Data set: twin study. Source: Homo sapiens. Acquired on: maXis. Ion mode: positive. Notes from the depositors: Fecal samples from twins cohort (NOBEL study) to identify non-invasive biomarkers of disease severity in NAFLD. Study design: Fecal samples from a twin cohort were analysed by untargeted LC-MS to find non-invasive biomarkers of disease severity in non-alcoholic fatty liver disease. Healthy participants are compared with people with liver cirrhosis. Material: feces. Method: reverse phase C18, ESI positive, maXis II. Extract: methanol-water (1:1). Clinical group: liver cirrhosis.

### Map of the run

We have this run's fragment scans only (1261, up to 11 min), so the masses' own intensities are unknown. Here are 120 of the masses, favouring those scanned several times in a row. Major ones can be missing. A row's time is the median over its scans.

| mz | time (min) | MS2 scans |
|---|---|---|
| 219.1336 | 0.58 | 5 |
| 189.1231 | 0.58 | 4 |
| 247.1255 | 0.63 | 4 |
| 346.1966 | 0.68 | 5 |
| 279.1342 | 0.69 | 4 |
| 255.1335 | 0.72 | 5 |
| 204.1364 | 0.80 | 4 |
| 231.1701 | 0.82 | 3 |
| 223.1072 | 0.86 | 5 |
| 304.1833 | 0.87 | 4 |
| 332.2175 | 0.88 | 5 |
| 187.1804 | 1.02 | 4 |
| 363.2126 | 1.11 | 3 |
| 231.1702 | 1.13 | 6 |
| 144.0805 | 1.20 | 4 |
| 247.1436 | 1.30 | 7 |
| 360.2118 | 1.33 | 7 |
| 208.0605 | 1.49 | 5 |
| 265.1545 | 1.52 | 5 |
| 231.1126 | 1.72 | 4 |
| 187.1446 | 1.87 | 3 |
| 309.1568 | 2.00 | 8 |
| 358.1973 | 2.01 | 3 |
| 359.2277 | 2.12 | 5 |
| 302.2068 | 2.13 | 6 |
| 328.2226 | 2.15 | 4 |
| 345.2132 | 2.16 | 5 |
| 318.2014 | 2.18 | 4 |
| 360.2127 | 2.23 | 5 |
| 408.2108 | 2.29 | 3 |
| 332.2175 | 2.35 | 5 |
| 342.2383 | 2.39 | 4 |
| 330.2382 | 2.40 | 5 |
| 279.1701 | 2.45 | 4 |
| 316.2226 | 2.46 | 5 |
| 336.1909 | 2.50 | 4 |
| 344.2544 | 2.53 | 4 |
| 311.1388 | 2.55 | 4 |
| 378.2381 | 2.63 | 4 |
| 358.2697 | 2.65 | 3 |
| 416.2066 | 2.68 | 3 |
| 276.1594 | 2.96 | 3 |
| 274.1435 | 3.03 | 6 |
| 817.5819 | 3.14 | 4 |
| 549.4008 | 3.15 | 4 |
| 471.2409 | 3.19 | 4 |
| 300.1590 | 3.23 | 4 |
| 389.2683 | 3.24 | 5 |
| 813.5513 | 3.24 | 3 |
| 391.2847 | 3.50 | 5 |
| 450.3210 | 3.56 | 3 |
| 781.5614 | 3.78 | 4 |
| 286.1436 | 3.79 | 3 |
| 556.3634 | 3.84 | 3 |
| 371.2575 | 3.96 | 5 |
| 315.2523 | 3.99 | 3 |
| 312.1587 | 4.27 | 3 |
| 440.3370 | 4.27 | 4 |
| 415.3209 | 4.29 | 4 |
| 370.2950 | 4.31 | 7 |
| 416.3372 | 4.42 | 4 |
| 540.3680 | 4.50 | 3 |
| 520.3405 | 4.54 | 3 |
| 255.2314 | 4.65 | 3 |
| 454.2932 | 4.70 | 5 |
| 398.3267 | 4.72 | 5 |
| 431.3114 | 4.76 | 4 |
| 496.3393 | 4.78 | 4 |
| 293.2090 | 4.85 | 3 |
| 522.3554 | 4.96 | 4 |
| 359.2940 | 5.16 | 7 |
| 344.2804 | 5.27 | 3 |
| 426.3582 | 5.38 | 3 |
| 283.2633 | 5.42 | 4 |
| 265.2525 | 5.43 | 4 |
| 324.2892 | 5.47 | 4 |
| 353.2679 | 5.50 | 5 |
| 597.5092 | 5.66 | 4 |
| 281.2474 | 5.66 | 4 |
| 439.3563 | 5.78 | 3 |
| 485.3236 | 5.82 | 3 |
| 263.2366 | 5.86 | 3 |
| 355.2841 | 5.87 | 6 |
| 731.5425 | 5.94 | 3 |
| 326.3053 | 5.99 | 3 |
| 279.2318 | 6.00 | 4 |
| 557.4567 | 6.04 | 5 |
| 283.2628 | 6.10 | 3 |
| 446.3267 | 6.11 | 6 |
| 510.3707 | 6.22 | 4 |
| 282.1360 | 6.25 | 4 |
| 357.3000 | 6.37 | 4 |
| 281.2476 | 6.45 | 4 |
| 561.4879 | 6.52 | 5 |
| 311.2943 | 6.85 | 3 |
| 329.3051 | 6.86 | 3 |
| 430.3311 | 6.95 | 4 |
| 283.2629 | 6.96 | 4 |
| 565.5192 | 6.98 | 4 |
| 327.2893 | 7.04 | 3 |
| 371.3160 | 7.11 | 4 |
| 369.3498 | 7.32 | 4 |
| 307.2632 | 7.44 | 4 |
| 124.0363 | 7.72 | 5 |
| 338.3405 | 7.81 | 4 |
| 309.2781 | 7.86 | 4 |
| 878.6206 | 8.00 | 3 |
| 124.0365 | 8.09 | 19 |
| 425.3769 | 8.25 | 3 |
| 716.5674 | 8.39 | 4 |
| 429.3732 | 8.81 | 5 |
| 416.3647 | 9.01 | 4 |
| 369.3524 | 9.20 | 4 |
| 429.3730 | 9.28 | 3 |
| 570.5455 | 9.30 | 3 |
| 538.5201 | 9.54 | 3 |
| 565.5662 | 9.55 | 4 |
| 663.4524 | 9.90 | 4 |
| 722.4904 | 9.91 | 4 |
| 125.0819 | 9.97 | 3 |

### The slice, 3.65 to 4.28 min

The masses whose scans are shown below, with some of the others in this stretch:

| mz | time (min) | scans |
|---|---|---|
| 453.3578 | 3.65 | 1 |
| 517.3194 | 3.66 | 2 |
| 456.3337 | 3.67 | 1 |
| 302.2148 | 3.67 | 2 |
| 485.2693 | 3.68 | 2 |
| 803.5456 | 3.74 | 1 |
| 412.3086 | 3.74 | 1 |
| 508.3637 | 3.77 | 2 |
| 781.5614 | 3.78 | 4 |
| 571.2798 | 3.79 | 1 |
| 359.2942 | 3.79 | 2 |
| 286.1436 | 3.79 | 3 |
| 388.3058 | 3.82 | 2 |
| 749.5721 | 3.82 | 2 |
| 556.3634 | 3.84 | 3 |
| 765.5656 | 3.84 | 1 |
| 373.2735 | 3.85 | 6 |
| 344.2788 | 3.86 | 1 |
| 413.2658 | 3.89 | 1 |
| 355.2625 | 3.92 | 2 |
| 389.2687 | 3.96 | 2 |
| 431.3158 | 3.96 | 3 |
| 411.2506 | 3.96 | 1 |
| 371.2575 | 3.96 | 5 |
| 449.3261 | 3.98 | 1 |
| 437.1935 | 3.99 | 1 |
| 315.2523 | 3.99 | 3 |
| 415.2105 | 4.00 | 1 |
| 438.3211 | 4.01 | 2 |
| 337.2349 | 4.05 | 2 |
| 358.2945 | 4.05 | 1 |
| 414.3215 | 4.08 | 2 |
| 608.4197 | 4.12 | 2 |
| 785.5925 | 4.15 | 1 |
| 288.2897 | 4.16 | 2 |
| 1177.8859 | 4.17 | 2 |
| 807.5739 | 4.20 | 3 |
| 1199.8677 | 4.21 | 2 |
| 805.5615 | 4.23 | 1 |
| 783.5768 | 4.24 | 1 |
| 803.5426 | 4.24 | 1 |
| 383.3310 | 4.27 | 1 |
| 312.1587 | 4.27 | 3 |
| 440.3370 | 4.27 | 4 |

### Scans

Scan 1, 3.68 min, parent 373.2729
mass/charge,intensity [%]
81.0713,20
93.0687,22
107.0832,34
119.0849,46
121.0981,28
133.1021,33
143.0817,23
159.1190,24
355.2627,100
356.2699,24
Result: Composition C24H37O3+; not identified further. Possibly formed in the source.

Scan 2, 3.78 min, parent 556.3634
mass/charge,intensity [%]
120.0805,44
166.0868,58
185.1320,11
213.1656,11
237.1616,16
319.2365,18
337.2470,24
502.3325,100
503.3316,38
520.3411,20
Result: [M+H]+ of C33H49NO6; probably Phe-CA, CC(CCC(=O)NC(Cc1ccccc1)C(=O)O)C1CCC2C3C(O)CC4CC(O)CCC4(C)C3CC(O)C12C or a near isomer. Class: Steroids and steroid derivatives.
Possible structures for C33H49NO6 [M+H]+ (probability): Phe-CA, CC(CCC(=O)NC(Cc1ccccc1)C(=O)O)C1CCC2C3C(O)CC4CC(O)CCC4(C)C3CC(O)C12C (47%) | COC(=O)C(NC(=O)CCC(C)C1CCC2C3C(O)CC4CC(O)CCC4(C)C3CC(O)C12C)c1ccccc1 (7%) | CCOC(=O)c1cccc(NC(=O)CCC(C)C2CCC3C4C(O)CC5CC(O)CCC5(C)C4CC(O)C23C)c1 (5%) | CC(CCC(=O)NCC(=O)OCc1ccccc1)C1CCC2C3C(O)CC4CC(O)CCC4(C)C3CC(O)C12C (4%) | something else (37%)
Peak formulas, by exact mass: m/z 120.0805 C8H10N+ | m/z 185.1320 C14H17+ | m/z 502.3325 C33H44NO3+ (loss of 3 H2O) | m/z 520.3411 C33H46NO4+ (loss of 2 H2O)

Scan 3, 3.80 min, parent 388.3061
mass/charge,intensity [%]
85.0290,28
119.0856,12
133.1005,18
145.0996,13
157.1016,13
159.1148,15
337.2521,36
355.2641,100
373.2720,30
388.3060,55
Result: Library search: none. No formula scored well. Fragments with one fitting formula: 157.1016 C12H13+, 133.1005 C10H13+, 119.0856 C9H11+, 85.0290 C4H5O2+.

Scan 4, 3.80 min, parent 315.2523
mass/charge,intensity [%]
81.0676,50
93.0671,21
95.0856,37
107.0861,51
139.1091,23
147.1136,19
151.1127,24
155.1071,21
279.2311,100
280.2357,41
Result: Composition C18H35O4+; not identified further. Some main peaks are unassigned, so the spectrum may be mixed.

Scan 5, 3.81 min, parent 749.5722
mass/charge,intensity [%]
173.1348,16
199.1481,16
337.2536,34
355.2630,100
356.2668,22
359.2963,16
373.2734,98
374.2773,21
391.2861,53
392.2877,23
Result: Best ion formula, uncertain: C48H77O6+. A better scan would help confirm this.
Peak formulas, by exact mass: m/z 199.1481 C15H19+ | m/z 355.2630 C24H35O2+ | m/z 373.2734 C24H37O3+

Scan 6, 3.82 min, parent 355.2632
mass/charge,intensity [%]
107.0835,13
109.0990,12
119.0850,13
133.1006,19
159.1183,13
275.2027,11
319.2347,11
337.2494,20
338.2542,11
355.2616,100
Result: Composition C24H35O2+; not identified further. Possibly formed in the source.

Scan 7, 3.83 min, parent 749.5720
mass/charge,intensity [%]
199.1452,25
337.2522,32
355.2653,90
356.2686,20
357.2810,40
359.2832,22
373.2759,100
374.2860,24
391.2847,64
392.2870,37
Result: Best ion formula, uncertain: C48H77O6+. A better scan would help confirm this.

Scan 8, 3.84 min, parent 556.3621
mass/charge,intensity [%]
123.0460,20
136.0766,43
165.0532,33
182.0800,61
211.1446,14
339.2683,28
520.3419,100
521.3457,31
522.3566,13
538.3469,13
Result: Tyr-DCA, CC(CCC(=O)NC(Cc1ccc(O)cc1)C(=O)O)C1CCC2C3CCC4CC(O)CCC4(C)C3CC(O)C12C or a close isomer (C33H49NO6, [M+H]+). Class: Steroids and steroid derivatives.
Possible structures for C33H49NO6 [M+H]+ (probability): Tyr-DCA, CC(CCC(=O)NC(Cc1ccc(O)cc1)C(=O)O)C1CCC2C3CCC4CC(O)CCC4(C)C3CC(O)C12C (41%) | Tyr-CDCA, CC(CCC(=O)NC(Cc1ccc(O)cc1)C(=O)O)C1CCC2C3C(O)CC4CC(O)CCC4(C)C3CCC12C (8%) | something else (51%)
Peak formulas, by exact mass: m/z 165.0532 C9H9O3+ | m/z 182.0800 C9H12NO3+ | m/z 339.2683 C24H35O+ | m/z 520.3419 C33H46NO4+ (loss of 2 H2O)

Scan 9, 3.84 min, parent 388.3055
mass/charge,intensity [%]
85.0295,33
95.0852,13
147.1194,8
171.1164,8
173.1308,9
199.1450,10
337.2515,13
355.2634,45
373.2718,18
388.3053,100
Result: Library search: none. No formula scored well. Fragments with one fitting formula: 171.1164 C13H15+, 95.0852 C7H11+.

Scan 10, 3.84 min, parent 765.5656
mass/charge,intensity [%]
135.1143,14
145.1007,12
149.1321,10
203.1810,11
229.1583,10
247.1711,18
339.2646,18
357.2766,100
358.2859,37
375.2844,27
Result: Best ion formula, uncertain: C48H77O7+.
Peak formulas, by exact mass: m/z 145.1007 C11H13+ | m/z 149.1321 C11H17+ | m/z 229.1583 C16H21O+ | m/z 357.2766 C24H37O2+ | m/z 358.2859 C24H38O2+•

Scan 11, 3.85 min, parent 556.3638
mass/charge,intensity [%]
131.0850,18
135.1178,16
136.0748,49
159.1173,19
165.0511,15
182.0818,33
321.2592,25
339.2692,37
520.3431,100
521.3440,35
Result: [M+H]+ of C33H49NO6; probably Tyr-DCA, CC(CCC(=O)NC(Cc1ccc(O)cc1)C(=O)O)C1CCC2C3CCC4CC(O)CCC4(C)C3CC(O)C12C or a near isomer. Class: Steroids and steroid derivatives.
Possible structures for C33H49NO6 [M+H]+ (probability): Tyr-DCA, CC(CCC(=O)NC(Cc1ccc(O)cc1)C(=O)O)C1CCC2C3CCC4CC(O)CCC4(C)C3CC(O)C12C (11%) | Tyr-CDCA, CC(CCC(=O)NC(Cc1ccc(O)cc1)C(=O)O)C1CCC2C3C(O)CC4CC(O)CCC4(C)C3CCC12C (7%) | CC(CCC(=O)NC(Cc1ccccc1O)C(=O)O)C1CCC2C3CCC4CC(O)CCC4(C)C3CC(O)C12C (in silico) (5%) | CC(CCC(=O)NC(Cc1cccc(O)c1)C(=O)O)C1CCC2C3CCC4CC(O)CCC4(C)C3CC(O)C12C (in silico) (4%) | something else (73%)
Peak formulas, by exact mass: m/z 131.0850 C10H11+ | m/z 136.0748 C8H10NO+ | m/z 159.1173 C12H15+ | m/z 520.3431 C33H46NO4+ (loss of 2 H2O)

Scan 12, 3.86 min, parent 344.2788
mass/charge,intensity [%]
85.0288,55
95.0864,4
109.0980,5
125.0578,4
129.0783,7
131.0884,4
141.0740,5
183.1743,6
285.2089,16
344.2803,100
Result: Composition C19H38NO4+; not identified further.
Peak formulas, by exact mass: m/z 85.0288 C4H5O2+ | m/z 183.1743 C12H23O+ | m/z 344.2803 C19H38NO4+ (precursor)

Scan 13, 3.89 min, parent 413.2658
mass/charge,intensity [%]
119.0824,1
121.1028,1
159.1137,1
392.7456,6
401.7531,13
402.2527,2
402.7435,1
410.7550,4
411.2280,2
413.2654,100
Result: Best ion formula, uncertain: C24H38NaO4+. A better scan would help confirm this.

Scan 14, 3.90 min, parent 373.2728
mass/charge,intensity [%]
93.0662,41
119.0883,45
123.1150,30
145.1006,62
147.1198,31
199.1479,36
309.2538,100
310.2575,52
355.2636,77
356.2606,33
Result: Composition C24H37O3+; not identified further. Some main peaks are unassigned, so the spectrum may be mixed.

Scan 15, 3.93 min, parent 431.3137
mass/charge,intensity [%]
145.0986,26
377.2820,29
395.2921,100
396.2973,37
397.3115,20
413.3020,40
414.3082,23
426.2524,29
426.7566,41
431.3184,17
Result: Composition C27H43O4+; not identified further.

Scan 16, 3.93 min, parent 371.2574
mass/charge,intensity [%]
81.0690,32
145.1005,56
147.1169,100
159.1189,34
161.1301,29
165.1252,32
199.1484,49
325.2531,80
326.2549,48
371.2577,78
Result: Composition C24H35O3+; not identified further.

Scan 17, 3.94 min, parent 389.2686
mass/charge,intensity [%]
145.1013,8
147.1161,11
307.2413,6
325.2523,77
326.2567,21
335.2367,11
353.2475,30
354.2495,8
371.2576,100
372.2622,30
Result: Composition C24H37O4+; not identified further.
Peak formulas, by exact mass: m/z 145.1013 C11H13+ | m/z 147.1161 C11H15+ | m/z 307.2413 C23H31+ | m/z 325.2523 C23H33O+ (loss of CH2O2 + H2O) | m/z 335.2367 C24H31O+ (loss of 3 H2O) | m/z 353.2475 C24H33O2+ (loss of 2 H2O) | m/z 371.2576 C24H35O3+ (loss of H2O)

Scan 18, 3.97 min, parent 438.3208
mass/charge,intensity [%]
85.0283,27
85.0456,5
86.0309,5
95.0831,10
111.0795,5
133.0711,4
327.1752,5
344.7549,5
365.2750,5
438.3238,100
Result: acylcarnitine; CAR 18:3;O; C25H43NO5; [M+H]+.
Peak formulas, by exact mass: m/z 85.0283 C4H5O2+ | m/z 111.0795 C7H11O+ | m/z 438.3238 C25H44NO5+ (precursor)

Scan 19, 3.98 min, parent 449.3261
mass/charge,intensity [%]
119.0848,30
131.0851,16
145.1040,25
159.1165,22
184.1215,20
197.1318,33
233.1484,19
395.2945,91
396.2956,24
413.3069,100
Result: Composition C27H45O5+; not identified further.

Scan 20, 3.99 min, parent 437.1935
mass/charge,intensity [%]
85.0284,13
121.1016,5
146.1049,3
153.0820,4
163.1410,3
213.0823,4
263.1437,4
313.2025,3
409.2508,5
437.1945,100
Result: Best ion formula, uncertain: C24H30NaO6+. A better scan would help confirm this.

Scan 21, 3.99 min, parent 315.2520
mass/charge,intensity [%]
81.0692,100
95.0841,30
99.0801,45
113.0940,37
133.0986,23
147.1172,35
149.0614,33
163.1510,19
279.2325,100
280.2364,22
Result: Likely formula C18H34O4 ([M+H]+, ion C18H35O4+).
Peak formulas, by exact mass: m/z 81.0692 C6H9+ | m/z 99.0801 C6H11O+ | m/z 147.1172 C11H15+ | m/z 279.2325 C18H31O2+ (loss of 2 H2O)

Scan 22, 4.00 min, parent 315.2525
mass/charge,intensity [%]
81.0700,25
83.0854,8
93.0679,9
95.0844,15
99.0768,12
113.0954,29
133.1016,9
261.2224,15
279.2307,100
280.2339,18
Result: Composition C18H35O4+; not identified further.
Peak formulas, by exact mass: m/z 81.0700 C6H9+ | m/z 83.0854 C6H11+ | m/z 95.0844 C7H11+ | m/z 113.0954 C7H13O+ | m/z 133.1016 C10H13+ | m/z 279.2307 C18H31O2+ (loss of 2 H2O)

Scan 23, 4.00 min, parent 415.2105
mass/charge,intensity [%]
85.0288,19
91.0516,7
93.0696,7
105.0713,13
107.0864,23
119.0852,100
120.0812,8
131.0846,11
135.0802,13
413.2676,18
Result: Likely formula C24H30O6 ([M+H]+, ion C24H31O6+).
Peak formulas, by exact mass: m/z 85.0288 C4H5O2+ | m/z 93.0696 C7H9+ | m/z 119.0852 C9H11+ | m/z 131.0846 C10H11+ | m/z 135.0802 C9H11O+

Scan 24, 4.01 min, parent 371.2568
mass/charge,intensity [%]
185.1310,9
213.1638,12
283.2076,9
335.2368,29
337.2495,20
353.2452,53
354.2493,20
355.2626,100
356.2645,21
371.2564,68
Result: Composition C24H35O3+; not identified further.

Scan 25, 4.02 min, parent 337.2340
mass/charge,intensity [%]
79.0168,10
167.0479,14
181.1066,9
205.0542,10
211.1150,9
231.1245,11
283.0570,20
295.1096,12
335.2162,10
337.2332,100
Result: Appears at about the same time as scan 21, and the two masses fit one molecule, C18H34O4, as [M+H]+ there and [M+Na]+ here. That would make the ion C18H34NaO4+.

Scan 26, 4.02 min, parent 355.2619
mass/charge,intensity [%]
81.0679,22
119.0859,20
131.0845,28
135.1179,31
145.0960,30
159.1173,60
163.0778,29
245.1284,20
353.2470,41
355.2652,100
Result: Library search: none. No formula scored well. Fragments with one fitting formula: 145.0960 C6H13N2O2+, 131.0845 C10H11+, 119.0859 C9H11+.

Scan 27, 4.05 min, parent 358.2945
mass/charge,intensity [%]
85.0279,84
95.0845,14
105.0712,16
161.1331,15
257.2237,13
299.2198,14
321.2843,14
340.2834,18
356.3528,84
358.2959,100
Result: Composition C20H40NO4+; not identified further.

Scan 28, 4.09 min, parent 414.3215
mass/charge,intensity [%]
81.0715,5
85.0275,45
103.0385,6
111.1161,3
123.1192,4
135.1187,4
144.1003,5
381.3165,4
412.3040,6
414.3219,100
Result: acylcarnitine; CAR 16:1;O; C23H43NO5; [M+H]+.
Peak formulas, by exact mass: m/z 85.0275 C4H5O2+ | m/z 103.0385 C4H7O3+ | m/z 111.1161 C8H15+ | m/z 414.3219 C23H44NO5+ (precursor)

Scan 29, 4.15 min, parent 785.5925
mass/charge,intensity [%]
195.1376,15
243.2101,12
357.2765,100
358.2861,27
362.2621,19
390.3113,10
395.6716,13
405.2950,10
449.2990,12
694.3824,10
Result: Composition C48H81O8+; not identified further.
Peak formulas, by exact mass: m/z 195.1376 C12H19O2+ | m/z 243.2101 C18H27+ | m/z 357.2765 C24H37O2+ | m/z 358.2861 C24H38O2+• | m/z 390.3113 C25H42O3+•

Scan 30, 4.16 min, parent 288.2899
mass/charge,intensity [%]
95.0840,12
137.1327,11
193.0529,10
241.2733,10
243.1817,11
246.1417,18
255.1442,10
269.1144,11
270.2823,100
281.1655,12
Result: Best ion formula, uncertain: C17H38NO2+.

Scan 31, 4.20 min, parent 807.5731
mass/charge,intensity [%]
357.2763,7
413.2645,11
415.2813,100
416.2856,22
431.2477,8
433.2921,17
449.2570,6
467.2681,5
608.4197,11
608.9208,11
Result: Composition C48H80NaO8+; not identified further. A better scan would help confirm this.
Peak formulas, by exact mass: m/z 413.2645 C24H38NaO4+

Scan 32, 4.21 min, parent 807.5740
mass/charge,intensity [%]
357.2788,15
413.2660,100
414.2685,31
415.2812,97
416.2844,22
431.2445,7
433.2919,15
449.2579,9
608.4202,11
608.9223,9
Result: Composition C48H80NaO8+; not identified further.
Peak formulas, by exact mass: m/z 357.2788 C24H37O2+

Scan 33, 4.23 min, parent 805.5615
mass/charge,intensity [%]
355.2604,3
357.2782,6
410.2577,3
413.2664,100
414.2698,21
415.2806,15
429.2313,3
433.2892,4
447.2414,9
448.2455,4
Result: Likely formula C48H78O8 ([M+Na]+, ion C48H78NaO8+). This ion alone may not settle the call.
Peak formulas, by exact mass: m/z 357.2782 C24H37O2+ | m/z 415.2806 C24H40NaO4+

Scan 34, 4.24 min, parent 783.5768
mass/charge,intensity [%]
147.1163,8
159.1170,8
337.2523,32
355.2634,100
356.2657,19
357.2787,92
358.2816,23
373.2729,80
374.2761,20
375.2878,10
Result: Elutes with scan 33, and together they fit one molecule, C48H78O8, as [M+Na]+ there and [M+H]+ here. Tentatively CC(CCC(=O)O)C1CCC2C3C(O)CC4CC(OC(=O)CCC(C)C5CCC6C7C(O)CC8CC(O)CCC8(C)C7CC(O)C56C)CCC4(C)C3CCC12C or a related isomer (C48H78O8, [M+H]+).
Possible structures for C48H78O8 [M+H]+ (probability): CC(CCC(=O)O)C1CCC2C3C(O)CC4CC(OC(=O)CCC(C)C5CCC6C7C(O)CC8CC(O)CCC8(C)C7CC(O)C56C)CCC4(C)C3CCC12C (38%) | CC(CCC(=O)OC1CCC2(C)C(C1)CC(O)C1C2CC(O)C2(C)C(C(C)CCC(=O)O)CCC12)C1CCC2C3CCC4CC(O)CCC4(C)C3CC(O)C12C (10%) | CC(CCC(=O)OC1CCC2(C)C(C1)CC(O)C1C2CC(O)C2(C)C(C(C)CCC(=O)O)CCC12)C1CCC2C3C(O)CC4CC(O)CCC4(C)C3CCC12C (7%) | something else (45%)
Peak formulas, by exact mass: m/z 147.1163 C11H15+ | m/z 159.1170 C12H15+ | m/z 337.2523 C24H33O+ | m/z 355.2634 C24H35O2+ | m/z 357.2787 C24H37O2+ | m/z 373.2729 C24H37O3+ | m/z 375.2878 C24H39O3+

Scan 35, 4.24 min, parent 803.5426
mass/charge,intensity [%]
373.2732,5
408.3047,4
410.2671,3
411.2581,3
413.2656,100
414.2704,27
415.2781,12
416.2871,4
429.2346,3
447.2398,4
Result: Composition C48H76NaO8+; not identified further.
Peak formulas, by exact mass: m/z 373.2732 C24H37O3+

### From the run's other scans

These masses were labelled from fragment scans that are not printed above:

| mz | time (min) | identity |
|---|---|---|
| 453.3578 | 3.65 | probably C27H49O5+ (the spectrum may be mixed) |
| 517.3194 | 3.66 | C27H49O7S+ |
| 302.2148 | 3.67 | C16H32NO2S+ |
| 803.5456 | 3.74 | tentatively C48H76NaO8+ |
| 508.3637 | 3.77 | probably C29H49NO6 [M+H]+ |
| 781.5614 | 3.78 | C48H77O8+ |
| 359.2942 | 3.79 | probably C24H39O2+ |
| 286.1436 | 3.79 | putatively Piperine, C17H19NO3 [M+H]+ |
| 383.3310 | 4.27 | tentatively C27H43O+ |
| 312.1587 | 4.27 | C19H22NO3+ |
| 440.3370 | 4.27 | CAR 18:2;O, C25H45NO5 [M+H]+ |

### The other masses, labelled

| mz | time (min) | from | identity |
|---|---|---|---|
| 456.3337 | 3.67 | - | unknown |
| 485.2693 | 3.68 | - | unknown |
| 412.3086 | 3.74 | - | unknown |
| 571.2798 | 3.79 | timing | probably [2M+H]+ of the molecule that gives 286.1436 (putatively Piperine) |
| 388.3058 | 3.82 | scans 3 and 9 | unknown |
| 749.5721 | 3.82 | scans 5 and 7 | tentatively C48H77O6+ |
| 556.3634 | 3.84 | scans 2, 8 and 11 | likely Phe-CA or an isomer, C33H49NO6 [M+H]+ |
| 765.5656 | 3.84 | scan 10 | tentatively C48H77O7+ |
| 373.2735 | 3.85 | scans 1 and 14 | probably C24H37O3+ |
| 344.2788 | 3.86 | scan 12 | C19H38NO4+ |
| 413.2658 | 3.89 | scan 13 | tentatively C24H38NaO4+ |
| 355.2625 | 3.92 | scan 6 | probably C24H35O2+ |
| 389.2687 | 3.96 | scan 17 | C24H37O4+ |
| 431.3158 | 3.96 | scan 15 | probably C27H43O4+ |
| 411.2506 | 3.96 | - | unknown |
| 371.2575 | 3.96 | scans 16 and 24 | probably C24H35O3+ |
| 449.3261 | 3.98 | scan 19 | probably C27H45O5+ |
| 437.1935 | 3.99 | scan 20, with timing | probably [M+Na]+ of the molecule that gives 415.2105 (C24H30O6) |
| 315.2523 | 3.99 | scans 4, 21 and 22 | probably C18H34O4 [M+H]+ |
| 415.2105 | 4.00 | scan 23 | probably C24H30O6 [M+H]+ |
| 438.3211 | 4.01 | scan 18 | CAR 18:3;O, C25H43NO5 [M+H]+ |
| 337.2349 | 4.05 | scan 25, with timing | probably [M+Na]+ of the molecule that gives 315.2523 (C18H34O4) |
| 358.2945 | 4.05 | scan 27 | probably C20H40NO4+ |
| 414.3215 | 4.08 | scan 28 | CAR 16:1;O, C23H43NO5 [M+H]+ |
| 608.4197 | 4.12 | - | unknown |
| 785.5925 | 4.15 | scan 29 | C48H81O8+ |
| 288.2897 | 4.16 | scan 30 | tentatively C17H38NO2+ |
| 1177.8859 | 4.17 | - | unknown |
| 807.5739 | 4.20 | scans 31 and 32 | probably C48H80NaO8+ |
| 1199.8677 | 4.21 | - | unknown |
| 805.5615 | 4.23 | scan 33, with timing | probably [M+Na]+ of the molecule that gives 783.5768 (C48H78O8) |
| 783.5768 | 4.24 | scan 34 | tentatively CC(CCC(=O)O)C1CCC2C3C(O)CC4CC(OC(=O)CCC(C)C5CCC6C7C(O)CC8CC(O)CCC8(C)C7CC(O)C56C)CCC4(C)C3CCC12C or an isomer, C48H78O8 [M+H]+ |
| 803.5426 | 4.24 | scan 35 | C48H76NaO8+ |

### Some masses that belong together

- At 3.79 min, 2 masses probably come from one molecule, putatively Piperine (C17H19NO3): 286.1436 [M+H]+ and 571.2798 [2M+H]+.
- At 3.99 min, 2 masses probably come from one molecule, C18H34O4: 315.2523 [M+H]+ and 337.2349 [M+Na]+.
- At 4.00 min, 2 masses probably come from one molecule, C24H30O6: 415.2105 [M+H]+ and 437.1935 [M+Na]+.
- At 4.24 min, 2 masses probably come from one molecule, tentatively CC(CCC(=O)O)C1CCC2C3C(O)CC4CC(OC(=O)CCC(C)C5CCC6C7C(O)CC8CC(O)CCC8(C)C7CC(O)C56C)CCC4(C)C3CCC12C or an isomer (C48H78O8): 783.5768 [M+H]+ and 805.5615 [M+Na]+.